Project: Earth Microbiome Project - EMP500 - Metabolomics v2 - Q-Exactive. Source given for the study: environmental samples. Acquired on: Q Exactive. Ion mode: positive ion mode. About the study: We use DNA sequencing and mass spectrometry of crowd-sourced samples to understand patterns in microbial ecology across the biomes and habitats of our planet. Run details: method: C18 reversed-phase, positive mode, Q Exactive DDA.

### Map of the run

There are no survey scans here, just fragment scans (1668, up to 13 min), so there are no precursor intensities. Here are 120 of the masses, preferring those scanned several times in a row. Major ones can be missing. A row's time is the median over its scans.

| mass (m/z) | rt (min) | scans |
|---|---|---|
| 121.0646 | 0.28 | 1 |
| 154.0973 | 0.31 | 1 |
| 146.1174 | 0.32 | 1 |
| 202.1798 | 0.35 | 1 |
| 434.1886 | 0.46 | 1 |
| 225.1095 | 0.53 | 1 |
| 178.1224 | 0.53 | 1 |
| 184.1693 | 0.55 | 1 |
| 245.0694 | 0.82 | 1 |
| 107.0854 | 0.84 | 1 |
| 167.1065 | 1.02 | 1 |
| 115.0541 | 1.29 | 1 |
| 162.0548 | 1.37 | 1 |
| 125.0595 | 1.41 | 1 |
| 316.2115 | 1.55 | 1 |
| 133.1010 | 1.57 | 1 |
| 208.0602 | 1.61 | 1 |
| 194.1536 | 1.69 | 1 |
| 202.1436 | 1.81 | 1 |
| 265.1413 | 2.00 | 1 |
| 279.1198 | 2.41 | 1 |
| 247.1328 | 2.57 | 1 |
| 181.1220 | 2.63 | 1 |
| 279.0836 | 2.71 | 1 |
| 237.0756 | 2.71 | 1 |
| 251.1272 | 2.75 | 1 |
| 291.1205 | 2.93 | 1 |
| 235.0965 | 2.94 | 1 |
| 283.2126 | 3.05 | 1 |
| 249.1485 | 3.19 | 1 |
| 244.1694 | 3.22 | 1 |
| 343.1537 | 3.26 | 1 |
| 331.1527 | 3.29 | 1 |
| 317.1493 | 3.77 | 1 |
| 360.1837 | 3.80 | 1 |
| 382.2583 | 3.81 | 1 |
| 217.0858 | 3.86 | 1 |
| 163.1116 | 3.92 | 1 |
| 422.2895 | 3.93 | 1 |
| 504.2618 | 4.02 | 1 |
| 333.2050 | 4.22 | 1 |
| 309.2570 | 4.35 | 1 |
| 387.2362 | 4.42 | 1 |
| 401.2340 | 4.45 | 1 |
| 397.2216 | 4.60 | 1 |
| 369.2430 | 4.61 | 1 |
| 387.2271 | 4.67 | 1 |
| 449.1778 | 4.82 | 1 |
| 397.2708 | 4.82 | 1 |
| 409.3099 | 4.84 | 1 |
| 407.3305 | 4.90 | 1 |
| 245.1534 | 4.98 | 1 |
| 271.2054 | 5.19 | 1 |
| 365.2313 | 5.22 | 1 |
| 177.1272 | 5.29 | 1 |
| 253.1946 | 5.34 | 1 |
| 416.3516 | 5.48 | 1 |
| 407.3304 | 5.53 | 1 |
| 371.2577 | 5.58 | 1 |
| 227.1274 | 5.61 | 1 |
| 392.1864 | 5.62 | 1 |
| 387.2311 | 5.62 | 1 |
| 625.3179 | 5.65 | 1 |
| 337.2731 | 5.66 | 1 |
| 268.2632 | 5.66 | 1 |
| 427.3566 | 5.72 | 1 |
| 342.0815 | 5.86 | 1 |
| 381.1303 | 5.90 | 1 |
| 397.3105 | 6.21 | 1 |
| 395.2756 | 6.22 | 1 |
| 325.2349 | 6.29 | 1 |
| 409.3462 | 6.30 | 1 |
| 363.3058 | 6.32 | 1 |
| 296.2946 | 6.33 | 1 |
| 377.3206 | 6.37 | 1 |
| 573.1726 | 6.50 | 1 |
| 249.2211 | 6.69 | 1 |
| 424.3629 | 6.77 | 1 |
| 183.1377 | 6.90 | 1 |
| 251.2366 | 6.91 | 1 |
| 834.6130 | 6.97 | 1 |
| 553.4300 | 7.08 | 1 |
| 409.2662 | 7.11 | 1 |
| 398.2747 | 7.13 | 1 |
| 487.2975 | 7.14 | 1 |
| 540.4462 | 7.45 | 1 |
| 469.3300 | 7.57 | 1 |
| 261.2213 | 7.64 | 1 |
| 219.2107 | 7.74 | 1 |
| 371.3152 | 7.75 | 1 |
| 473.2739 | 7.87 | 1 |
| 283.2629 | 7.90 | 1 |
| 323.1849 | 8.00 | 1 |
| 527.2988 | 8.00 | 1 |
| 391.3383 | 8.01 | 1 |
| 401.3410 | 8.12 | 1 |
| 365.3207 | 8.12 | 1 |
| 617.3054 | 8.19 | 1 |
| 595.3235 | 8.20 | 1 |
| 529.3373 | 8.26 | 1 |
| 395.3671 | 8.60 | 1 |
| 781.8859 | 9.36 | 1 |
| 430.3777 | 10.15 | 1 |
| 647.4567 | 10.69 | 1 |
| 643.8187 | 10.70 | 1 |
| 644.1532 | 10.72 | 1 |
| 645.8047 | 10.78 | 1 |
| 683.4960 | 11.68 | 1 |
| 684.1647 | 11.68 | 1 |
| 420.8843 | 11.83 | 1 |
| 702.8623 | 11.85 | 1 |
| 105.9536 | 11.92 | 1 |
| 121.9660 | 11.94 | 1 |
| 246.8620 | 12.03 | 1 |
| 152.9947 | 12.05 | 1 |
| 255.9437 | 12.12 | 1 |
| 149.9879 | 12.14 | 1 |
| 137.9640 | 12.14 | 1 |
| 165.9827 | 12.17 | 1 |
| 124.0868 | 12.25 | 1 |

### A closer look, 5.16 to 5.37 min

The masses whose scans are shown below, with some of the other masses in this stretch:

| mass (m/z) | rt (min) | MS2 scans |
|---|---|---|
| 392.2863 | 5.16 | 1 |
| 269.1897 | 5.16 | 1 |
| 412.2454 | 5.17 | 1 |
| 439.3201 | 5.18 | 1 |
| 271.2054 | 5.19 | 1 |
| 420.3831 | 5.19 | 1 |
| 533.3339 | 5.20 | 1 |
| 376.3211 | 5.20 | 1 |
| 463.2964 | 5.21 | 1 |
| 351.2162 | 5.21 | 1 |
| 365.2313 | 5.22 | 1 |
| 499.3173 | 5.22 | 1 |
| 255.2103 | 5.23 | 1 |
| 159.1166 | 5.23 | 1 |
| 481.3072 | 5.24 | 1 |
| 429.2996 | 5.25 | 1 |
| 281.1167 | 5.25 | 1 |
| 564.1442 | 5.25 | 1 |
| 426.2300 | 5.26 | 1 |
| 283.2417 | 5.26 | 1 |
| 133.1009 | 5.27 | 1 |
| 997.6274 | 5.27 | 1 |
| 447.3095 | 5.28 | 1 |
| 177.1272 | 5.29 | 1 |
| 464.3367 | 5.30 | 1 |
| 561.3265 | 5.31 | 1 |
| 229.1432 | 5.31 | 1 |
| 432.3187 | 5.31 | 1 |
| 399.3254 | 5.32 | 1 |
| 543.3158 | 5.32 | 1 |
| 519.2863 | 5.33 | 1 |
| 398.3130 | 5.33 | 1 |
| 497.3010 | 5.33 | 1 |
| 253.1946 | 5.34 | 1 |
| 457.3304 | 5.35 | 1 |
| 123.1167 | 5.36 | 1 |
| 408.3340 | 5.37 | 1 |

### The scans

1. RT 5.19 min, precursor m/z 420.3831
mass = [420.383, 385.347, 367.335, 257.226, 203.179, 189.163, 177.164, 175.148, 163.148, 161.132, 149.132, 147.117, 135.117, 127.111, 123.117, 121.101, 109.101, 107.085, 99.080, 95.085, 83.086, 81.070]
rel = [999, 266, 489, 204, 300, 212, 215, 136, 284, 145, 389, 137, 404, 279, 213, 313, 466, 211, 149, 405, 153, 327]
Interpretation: Tentative composition C27H50NO2+. Likely class: Steroids and steroid derivatives.
Peak formulas, by exact mass: 81.070 C6H9+; 83.086 C6H11+; 95.085 C7H11+; 99.080 C6H11O+; 107.085 C8H11+; 109.101 C8H13+; 123.117 C9H15+; 127.111 C8H15O+; 135.117 C10H15+; 147.117 C11H15+; 149.132 C11H17+; 161.132 C12H17+; 163.148 C12H19+; 175.148 C13H19+; 177.164 C13H21+; 189.163 C14H21+; 203.179 C15H23+; 367.335 C27H43+; 385.347 C27H45O+; 420.383 precursor

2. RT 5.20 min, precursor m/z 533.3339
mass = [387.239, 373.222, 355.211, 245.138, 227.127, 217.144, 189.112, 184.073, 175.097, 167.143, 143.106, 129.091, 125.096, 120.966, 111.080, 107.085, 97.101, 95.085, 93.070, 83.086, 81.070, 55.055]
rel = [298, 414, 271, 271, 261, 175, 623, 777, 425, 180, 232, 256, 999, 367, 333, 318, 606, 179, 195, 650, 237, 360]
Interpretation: Low-mass fragments fit 167.143 C11H19O+, 143.106 C8H15O2+, 129.091 C7H13O2+, 125.096 C8H13O+, 111.080 C7H11O+, 107.085 C8H11+, 97.101 C7H13+, 95.085 C7H11+, 93.070 C7H9+, 83.086 C6H11+, 81.070 C6H9+, 55.055 C4H7+. Ranked ion formulas (unconfirmed): C26H50N2O7P+ 0.39.

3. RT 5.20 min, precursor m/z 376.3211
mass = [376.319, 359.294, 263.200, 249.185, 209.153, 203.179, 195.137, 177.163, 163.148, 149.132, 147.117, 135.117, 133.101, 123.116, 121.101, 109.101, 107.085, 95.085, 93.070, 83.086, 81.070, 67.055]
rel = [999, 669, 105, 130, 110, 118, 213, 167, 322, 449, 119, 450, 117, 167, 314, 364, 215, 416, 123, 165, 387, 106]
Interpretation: The ion is C24H42NO2+. Likely class: Steroids and steroid derivatives.
Peak formulas, by exact mass: 67.055 C5H7+; 81.070 C6H9+; 83.086 C6H11+; 93.070 C7H9+; 95.085 C7H11+; 107.085 C8H11+; 109.101 C8H13+; 123.116 C9H15+; 135.117 C10H15+; 147.117 C11H15+; 149.132 C11H17+; 163.148 C12H19+; 177.163 C13H21+; 195.137 C12H19O2+; 203.179 C15H23+; 209.153 C13H21O2+; 249.185 C16H25O2+; 263.200 C17H27O2+; 359.294 C24H39O2+; 376.319 precursor

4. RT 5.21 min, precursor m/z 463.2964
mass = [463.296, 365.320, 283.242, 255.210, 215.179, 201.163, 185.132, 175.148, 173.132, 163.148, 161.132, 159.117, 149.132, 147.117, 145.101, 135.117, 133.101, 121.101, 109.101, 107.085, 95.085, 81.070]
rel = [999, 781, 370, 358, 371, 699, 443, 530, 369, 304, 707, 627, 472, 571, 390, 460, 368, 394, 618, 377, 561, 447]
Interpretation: Tentative composition C27H44O4P+.
Peak formulas, by exact mass: 81.070 C6H9+; 95.085 C7H11+; 107.085 C8H11+; 109.101 C8H13+; 135.117 C10H15+; 145.101 C11H13+; 147.117 C11H15+; 149.132 C11H17+; 159.117 C12H15+; 161.132 C12H17+; 163.148 C12H19+; 173.132 C13H17+; 175.148 C13H19+; 185.132 C14H17+; 201.163 C15H21+; 215.179 C16H23+; 255.210 C19H27+; 283.242 C21H31+; 365.320 C27H41+; 463.296 precursor

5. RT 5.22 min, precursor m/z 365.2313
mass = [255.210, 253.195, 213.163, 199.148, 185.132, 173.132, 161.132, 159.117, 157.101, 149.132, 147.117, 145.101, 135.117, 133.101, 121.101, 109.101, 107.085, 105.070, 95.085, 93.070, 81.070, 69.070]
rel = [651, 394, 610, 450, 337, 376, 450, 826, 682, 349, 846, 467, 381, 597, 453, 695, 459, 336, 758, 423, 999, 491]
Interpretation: Tentative composition C21H33O5+.
Peak formulas, by exact mass: 69.070 C5H9+; 81.070 C6H9+; 93.070 C7H9+; 95.085 C7H11+; 105.070 C8H9+; 107.085 C8H11+; 109.101 C8H13+; 135.117 C10H15+; 145.101 C11H13+; 147.117 C11H15+; 149.132 C11H17+; 157.101 C12H13+; 159.117 C12H15+; 161.132 C12H17+; 173.132 C13H17+; 185.132 C14H17+; 199.148 C15H19+; 213.163 C16H21+; 253.195 C19H25+; 255.210 C19H27+

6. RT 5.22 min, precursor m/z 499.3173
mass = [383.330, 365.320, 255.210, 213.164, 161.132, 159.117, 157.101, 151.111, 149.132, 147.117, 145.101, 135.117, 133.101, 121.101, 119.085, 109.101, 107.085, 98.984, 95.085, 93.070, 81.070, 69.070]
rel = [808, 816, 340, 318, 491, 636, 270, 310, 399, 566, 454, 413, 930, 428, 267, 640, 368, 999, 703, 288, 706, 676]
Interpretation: Tentative composition C29H43N2O5+. A better scan would help confirm this.
Peak formulas, by exact mass: 69.070 C5H9+; 81.070 C6H9+; 93.070 C7H9+; 95.085 C7H11+; 107.085 C8H11+; 109.101 C8H13+; 119.085 C9H11+; 135.117 C10H15+; 145.101 C11H13+; 147.117 C11H15+; 149.132 C11H17+; 151.111 C10H15O+; 157.101 C12H13+; 159.117 C12H15+; 161.132 C12H17+; 213.164 C16H21+; 255.210 C19H27+; 365.320 C27H41+; 383.330 C27H43O+

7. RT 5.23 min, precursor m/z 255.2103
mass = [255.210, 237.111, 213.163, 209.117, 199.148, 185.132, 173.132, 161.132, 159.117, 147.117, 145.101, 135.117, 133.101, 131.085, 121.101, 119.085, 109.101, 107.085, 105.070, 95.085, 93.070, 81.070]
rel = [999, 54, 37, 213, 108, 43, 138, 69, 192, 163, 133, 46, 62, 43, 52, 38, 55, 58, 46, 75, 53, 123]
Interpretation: The ion is C19H27+.
Peak formulas, by exact mass: 81.070 C6H9+; 93.070 C7H9+; 95.085 C7H11+; 105.070 C8H9+; 107.085 C8H11+; 109.101 C8H13+; 119.085 C9H11+; 131.085 C10H11+; 135.117 C10H15+; 145.101 C11H13+; 147.117 C11H15+; 159.117 C12H15+; 161.132 C12H17+; 173.132 C13H17+; 185.132 C14H17+; 199.148 C15H19+; 213.163 C16H21+; 255.210 precursor
Chance of each structure for C19H30O2 [M+H-2H2O]+: CC12C=CCC1C1C(O)CC3CC(O)CCC3(C)C1CC2 (0.05); CC12CCC3C(CCC4CC(O)CCC43C)C1=CCC2O (0.05); other (0.90)

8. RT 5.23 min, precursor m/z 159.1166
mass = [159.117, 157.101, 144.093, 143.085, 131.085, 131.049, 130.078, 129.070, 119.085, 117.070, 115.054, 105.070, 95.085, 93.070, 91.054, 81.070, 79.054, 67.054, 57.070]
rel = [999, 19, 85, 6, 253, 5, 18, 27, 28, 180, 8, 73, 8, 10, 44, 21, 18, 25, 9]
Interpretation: The ion is C12H15+.
Peak formulas, by exact mass: 67.054 C5H7+; 79.054 C6H7+; 81.070 C6H9+; 91.054 C7H7+; 105.070 C8H9+; 117.070 C9H9+; 119.085 C9H11+; 129.070 C10H9+; 131.085 C10H11+; 144.093 C11H12+•; 159.117 precursor

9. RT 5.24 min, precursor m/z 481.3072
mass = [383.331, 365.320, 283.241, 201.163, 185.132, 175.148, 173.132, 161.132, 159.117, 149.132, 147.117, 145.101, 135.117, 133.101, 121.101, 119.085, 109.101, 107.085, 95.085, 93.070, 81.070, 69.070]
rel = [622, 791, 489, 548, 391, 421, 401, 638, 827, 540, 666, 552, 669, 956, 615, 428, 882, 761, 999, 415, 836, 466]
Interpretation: Neutral losses: H3PO4 to 383.331. Ranked ion formulas (unconfirmed): C27H46O5P+ 0.67. The first would be C27H45O5P as [M+H]+. If C27H46O5P+: assigned ions: 383.331 C27H43O+, 283.241 C21H31+, 201.163 C15H21+, 185.132 C14H17+, 175.148 C13H19+, 173.132 C13H17+, 161.132 C12H17+, 159.117 C12H15+, 149.132 C11H17+, 147.117 C11H15+, 145.101 C11H13+, 135.117 C10H15+, 119.085 C9H11+, 109.101 C8H13+, 107.085 C8H11+, 95.085 C7H11+, 93.070 C7H9+, 81.070 C6H9+, 69.070 C5H9+.

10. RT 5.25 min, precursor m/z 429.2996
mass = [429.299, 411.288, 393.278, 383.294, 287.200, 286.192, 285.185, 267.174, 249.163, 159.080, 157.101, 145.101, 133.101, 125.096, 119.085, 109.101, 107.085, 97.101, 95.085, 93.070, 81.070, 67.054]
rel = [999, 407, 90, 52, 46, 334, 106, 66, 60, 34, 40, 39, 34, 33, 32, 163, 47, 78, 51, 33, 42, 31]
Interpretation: The ion is C27H41O4+.
Peak formulas, by exact mass: 67.054 C5H7+; 81.070 C6H9+; 93.070 C7H9+; 95.085 C7H11+; 97.101 C7H13+; 107.085 C8H11+; 109.101 C8H13+; 119.085 C9H11+; 125.096 C8H13O+; 145.101 C11H13+; 157.101 C12H13+; 159.080 C11H11O+; 267.174 C19H23O+; 285.185 C19H25O2+; 286.192 C19H26O2+•; 287.200 C19H27O2+; 383.294 C26H39O2+; 393.278 C27H37O2+; 411.288 C27H39O3+; 429.299 precursor

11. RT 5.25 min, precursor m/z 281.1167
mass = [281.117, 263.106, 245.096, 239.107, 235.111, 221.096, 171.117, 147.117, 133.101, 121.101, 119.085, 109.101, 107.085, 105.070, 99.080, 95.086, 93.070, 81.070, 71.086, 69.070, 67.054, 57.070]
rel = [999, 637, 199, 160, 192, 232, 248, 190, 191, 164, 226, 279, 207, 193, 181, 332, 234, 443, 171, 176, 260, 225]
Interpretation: The ion is C18H17O3+.
Peak formulas, by exact mass: 57.070 C4H9+; 67.054 C5H7+; 69.070 C5H9+; 81.070 C6H9+; 93.070 C7H9+; 95.086 C7H11+; 99.080 C6H11O+; 105.070 C8H9+; 107.085 C8H11+; 119.085 C9H11+; 221.096 C16H13O+; 235.111 C17H15O+; 239.107 C16H15O2+; 245.096 C18H13O+; 263.106 C18H15O2+; 281.117 precursor

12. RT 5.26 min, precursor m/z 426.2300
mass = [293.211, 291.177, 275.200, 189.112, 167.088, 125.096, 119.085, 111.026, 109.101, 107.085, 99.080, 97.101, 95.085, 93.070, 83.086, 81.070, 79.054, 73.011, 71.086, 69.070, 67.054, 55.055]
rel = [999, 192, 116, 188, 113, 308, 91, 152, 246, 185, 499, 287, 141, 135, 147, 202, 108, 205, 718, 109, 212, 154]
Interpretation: Tentative composition C22H36NO5S+.
Peak formulas, by exact mass: 55.055 C4H7+; 67.054 C5H7+; 69.070 C5H9+; 71.086 C5H11+; 73.011 C3H5S+; 79.054 C6H7+; 81.070 C6H9+; 83.086 C6H11+; 93.070 C7H9+; 95.085 C7H11+; 97.101 C7H13+; 99.080 C6H11O+; 107.085 C8H11+; 109.101 C8H13+; 111.026 C6H7S+; 119.085 C9H11+; 125.096 C8H13O+; 167.088 C10H15S+; 189.112 C9H17O4+; 275.200 C18H27O2+; 291.177 C18H27OS+; 293.211 C18H29O3+

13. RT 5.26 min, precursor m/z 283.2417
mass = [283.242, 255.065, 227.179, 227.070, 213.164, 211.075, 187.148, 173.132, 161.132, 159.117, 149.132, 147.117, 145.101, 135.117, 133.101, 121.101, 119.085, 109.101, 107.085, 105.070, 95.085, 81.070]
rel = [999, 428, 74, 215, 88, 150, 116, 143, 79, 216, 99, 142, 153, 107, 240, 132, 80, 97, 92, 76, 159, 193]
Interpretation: The ion is C21H31+.
Peak formulas, by exact mass: 81.070 C6H9+; 95.085 C7H11+; 105.070 C8H9+; 107.085 C8H11+; 109.101 C8H13+; 119.085 C9H11+; 135.117 C10H15+; 145.101 C11H13+; 147.117 C11H15+; 149.132 C11H17+; 159.117 C12H15+; 161.132 C12H17+; 173.132 C13H17+; 187.148 C14H19+; 213.164 C16H21+; 227.179 C17H23+; 283.242 precursor
Chance of each structure for C21H34O2 [M+H-2H2O]+: C=CC1CCC2C3C(O)CC4CC(O)CCC4(C)C3CCC12C (0.15); C=CC1CCC2C3CCC4CC(O)CCC4(C)C3CC(O)C12C (0.09); other (0.76)

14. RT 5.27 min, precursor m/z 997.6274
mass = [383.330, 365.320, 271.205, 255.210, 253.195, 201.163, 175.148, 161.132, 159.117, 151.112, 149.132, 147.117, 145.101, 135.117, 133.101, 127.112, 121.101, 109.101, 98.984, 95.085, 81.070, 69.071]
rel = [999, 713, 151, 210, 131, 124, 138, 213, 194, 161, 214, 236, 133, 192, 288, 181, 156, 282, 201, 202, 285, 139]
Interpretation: Low-mass fragments fit 161.132 C12H17+, 159.117 C12H15+, 151.112 C10H15O+, 149.132 C11H17+, 147.117 C11H15+, 145.101 C11H13+, 135.117 C10H15+, 127.112 C8H15O+, 109.101 C8H13+, 95.085 C7H11+, 81.070 C6H9+.

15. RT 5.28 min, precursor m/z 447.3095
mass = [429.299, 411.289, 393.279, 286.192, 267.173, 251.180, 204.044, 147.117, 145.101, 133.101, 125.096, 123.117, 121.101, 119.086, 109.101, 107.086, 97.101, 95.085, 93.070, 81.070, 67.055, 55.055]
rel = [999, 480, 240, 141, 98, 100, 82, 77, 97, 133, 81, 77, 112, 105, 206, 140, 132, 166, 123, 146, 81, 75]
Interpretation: The ion is C27H43O5+.
Peak formulas, by exact mass: 55.055 C4H7+; 67.055 C5H7+; 81.070 C6H9+; 93.070 C7H9+; 95.085 C7H11+; 97.101 C7H13+; 107.086 C8H11+; 109.101 C8H13+; 119.086 C9H11+; 123.117 C9H15+; 125.096 C8H13O+; 145.101 C11H13+; 147.117 C11H15+; 286.192 C19H26O2+•; 393.279 C27H37O2+; 411.289 C27H39O3+; 429.299 C27H41O4+

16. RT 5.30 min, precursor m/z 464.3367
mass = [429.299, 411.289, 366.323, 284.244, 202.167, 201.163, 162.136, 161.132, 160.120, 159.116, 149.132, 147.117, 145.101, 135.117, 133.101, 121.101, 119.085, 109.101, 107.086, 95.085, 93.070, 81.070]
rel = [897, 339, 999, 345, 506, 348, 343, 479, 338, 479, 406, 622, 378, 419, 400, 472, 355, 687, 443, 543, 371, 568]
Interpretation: Tentative composition C27H46NO5+.
Peak formulas, by exact mass: 81.070 C6H9+; 93.070 C7H9+; 95.085 C7H11+; 107.086 C8H11+; 109.101 C8H13+; 119.085 C9H11+; 135.117 C10H15+; 145.101 C11H13+; 147.117 C11H15+; 149.132 C11H17+; 159.116 C12H15+; 161.132 C12H17+; 201.163 C15H21+; 411.289 C27H39O3+; 429.299 C27H41O4+

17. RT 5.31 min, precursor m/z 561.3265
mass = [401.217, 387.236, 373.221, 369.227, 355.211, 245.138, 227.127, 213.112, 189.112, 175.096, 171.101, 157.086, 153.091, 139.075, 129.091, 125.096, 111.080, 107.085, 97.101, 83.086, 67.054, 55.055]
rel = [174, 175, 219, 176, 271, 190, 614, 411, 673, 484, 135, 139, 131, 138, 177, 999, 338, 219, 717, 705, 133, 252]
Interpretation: Tentative composition C28H49O11+.
Peak formulas, by exact mass: 55.055 C4H7+; 67.054 C5H7+; 83.086 C6H11+; 97.101 C7H13+; 107.085 C8H11+; 111.080 C7H11O+; 125.096 C8H13O+; 129.091 C7H13O2+; 139.075 C8H11O2+; 153.091 C9H13O2+; 157.086 C8H13O3+; 171.101 C9H15O3+; 175.096 C8H15O4+; 189.112 C9H17O4+; 213.112 C11H17O4+; 227.127 C12H19O4+; 245.138 C12H21O5+; 355.211 C19H31O6+; 369.227 C20H33O6+; 373.221 C19H33O7+; 387.236 C20H35O7+; 401.217 C20H33O8+

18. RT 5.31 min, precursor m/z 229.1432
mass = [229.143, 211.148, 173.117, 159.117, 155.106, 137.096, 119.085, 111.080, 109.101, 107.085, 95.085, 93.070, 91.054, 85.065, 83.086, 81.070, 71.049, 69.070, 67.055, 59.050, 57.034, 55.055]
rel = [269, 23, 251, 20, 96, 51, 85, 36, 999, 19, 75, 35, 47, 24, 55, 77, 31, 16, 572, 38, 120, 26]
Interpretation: Likely formula C12H20O4 ([M+H]+, ion C12H21O4+).
Peak formulas, by exact mass: 57.034 C3H5O+; 67.055 C5H7+; 81.070 C6H9+; 83.086 C6H11+; 91.054 C7H7+; 95.085 C7H11+; 109.101 C8H13+; 119.085 C9H11+; 137.096 C9H13O+; 155.106 C9H15O2+; 173.117 C9H17O3+; 229.143 precursor

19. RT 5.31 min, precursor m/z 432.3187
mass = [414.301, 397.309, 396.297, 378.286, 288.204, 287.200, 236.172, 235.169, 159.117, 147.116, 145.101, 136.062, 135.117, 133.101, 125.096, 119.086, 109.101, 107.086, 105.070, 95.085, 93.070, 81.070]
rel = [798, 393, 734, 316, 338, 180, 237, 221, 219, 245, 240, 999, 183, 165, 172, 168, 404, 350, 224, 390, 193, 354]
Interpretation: The ion is C27H43O4+. The selected precursor is its M+1 isotope peak.

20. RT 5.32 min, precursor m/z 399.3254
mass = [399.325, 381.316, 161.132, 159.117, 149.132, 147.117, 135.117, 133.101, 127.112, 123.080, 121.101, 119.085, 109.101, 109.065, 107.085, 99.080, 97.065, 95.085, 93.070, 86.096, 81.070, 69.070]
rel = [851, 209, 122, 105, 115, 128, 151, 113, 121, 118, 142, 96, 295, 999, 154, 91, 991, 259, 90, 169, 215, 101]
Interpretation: Neutral losses: H2O to 381.316. Low-mass fragments fit 161.132 C12H17+, 159.117 C12H15+, 149.132 C11H17+, 147.117 C11H15+, 135.117 C10H15+, 127.112 C8H15O+, 123.080 C8H11O+, 119.085 C9H11+, 109.101 C8H13+, 109.065 C7H9O+, 107.085 C8H11+, 99.080 C6H11O+, 97.065 C6H9O+, 95.085 C7H11+, 93.070 C7H9+, 86.096 C5H12N+, 81.070 C6H9+, 69.070 C5H9+. Often a marker: 86.096 (leucine or isoleucine immonium); isomers are possible.

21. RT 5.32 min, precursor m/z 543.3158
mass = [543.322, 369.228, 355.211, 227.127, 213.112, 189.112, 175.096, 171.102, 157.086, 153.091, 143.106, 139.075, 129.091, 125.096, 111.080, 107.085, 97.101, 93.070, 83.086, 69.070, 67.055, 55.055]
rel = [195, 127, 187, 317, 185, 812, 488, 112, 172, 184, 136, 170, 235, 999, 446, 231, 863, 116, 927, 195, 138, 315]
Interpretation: Tentative composition C28H47O10+. A better scan would help confirm this.
Peak formulas, by exact mass: 55.055 C4H7+; 67.055 C5H7+; 69.070 C5H9+; 83.086 C6H11+; 93.070 C7H9+; 97.101 C7H13+; 107.085 C8H11+; 111.080 C7H11O+; 125.096 C8H13O+; 129.091 C7H13O2+; 139.075 C8H11O2+; 143.106 C8H15O2+; 153.091 C9H13O2+; 157.086 C8H13O3+; 171.102 C9H15O3+; 175.096 C8H15O4+; 189.112 C9H17O4+; 213.112 C11H17O4+; 227.127 C12H19O4+; 355.211 C19H31O6+; 369.228 C20H33O6+; 543.322 precursor

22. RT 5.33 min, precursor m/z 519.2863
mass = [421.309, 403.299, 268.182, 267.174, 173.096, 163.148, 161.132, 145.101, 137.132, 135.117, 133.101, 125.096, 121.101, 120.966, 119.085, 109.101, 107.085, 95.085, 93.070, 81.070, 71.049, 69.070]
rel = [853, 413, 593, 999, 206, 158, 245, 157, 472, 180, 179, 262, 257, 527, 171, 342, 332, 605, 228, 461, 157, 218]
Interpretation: Neutral losses: H3PO4 to 421.309. Low-mass fragments fit 163.148 C12H19+, 161.132 C12H17+, 145.101 C11H13+, 137.132 C10H17+, 135.117 C10H15+, 125.096 C8H13O+, 119.085 C9H11+, 109.101 C8H13+, 107.085 C8H11+, 95.085 C7H11+, 93.070 C7H9+, 81.070 C6H9+, 71.049 C4H7O+, 69.070 C5H9+.

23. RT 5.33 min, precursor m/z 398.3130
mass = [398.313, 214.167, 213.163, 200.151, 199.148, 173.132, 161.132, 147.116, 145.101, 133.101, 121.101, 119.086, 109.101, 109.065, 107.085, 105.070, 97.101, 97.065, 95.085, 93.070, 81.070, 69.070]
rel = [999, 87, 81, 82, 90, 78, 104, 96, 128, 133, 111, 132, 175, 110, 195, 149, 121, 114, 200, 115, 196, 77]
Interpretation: The ion is C27H41O2+. The selected precursor is its M+1 isotope peak.

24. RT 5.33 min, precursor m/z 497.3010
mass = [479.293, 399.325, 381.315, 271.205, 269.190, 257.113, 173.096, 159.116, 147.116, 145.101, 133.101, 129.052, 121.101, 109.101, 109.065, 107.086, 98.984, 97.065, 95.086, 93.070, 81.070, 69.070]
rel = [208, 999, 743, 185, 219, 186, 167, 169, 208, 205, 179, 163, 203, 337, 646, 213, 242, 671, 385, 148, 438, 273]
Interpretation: Neutral losses: H3PO4 to 399.325. Low-mass fragments fit 159.116 C12H15+, 147.116 C11H15+, 145.101 C11H13+, 109.101 C8H13+, 109.065 C7H9O+, 107.086 C8H11+, 97.065 C6H9O+, 95.086 C7H11+, 93.070 C7H9+, 81.070 C6H9+, 69.070 C5H9+.

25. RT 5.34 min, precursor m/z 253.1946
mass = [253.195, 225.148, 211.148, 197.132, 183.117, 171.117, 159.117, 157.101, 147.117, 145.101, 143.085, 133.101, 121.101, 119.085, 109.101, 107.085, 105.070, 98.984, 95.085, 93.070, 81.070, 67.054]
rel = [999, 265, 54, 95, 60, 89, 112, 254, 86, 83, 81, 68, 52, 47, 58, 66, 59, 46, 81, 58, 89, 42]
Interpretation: Tentative composition C19H25+.
Peak formulas, by exact mass: 67.054 C5H7+; 81.070 C6H9+; 93.070 C7H9+; 95.085 C7H11+; 105.070 C8H9+; 107.085 C8H11+; 109.101 C8H13+; 119.085 C9H11+; 143.085 C11H11+; 145.101 C11H13+; 147.117 C11H15+; 157.101 C12H13+; 159.117 C12H15+; 171.117 C13H15+; 183.117 C14H15+; 197.132 C15H17+; 211.148 C16H19+; 253.195 precursor

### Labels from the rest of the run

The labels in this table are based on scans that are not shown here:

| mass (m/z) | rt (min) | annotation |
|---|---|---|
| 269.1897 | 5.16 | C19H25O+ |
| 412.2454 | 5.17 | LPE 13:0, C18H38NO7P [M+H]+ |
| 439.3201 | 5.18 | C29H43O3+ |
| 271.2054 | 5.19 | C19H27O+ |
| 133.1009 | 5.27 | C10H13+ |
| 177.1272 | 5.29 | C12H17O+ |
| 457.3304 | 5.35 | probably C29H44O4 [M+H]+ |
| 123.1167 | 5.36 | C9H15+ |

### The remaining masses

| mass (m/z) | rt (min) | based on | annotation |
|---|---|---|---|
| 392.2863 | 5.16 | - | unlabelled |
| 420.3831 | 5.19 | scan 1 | tentatively C27H50NO2+ |
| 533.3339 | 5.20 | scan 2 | unlabelled |
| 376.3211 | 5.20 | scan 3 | C24H42NO2+ |
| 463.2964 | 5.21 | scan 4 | tentatively C27H44O4P+ |
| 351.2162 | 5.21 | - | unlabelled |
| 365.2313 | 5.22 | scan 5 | tentatively C21H33O5+ |
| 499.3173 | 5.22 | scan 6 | tentatively C29H43N2O5+ |
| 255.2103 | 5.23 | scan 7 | C19H27+ |
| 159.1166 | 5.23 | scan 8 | C12H15+ |
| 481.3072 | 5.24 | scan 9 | unlabelled |
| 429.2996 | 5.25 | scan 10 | C27H41O4+ |
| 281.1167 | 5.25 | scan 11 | C18H17O3+ |
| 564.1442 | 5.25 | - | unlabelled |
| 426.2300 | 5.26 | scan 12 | tentatively C22H36NO5S+ |
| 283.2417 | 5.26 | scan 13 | C21H31+ |
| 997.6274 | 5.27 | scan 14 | unlabelled |
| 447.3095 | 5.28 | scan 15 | C27H43O5+ |
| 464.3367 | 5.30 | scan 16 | tentatively C27H46NO5+ |
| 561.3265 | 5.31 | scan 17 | tentatively C28H49O11+ |
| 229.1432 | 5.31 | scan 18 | probably C12H20O4 [M+H]+ |
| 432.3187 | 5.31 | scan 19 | perhaps an isotope peak of C27H43O4+ |
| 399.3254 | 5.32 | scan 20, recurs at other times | unlabelled (perhaps background, or a peak's tail) |
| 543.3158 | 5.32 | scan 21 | tentatively C28H47O10+ |
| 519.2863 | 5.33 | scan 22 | unlabelled |
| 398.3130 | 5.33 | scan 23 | perhaps an isotope peak of C27H41O2+ |
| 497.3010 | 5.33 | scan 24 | unlabelled |
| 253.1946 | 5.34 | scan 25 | tentatively C19H25+ |
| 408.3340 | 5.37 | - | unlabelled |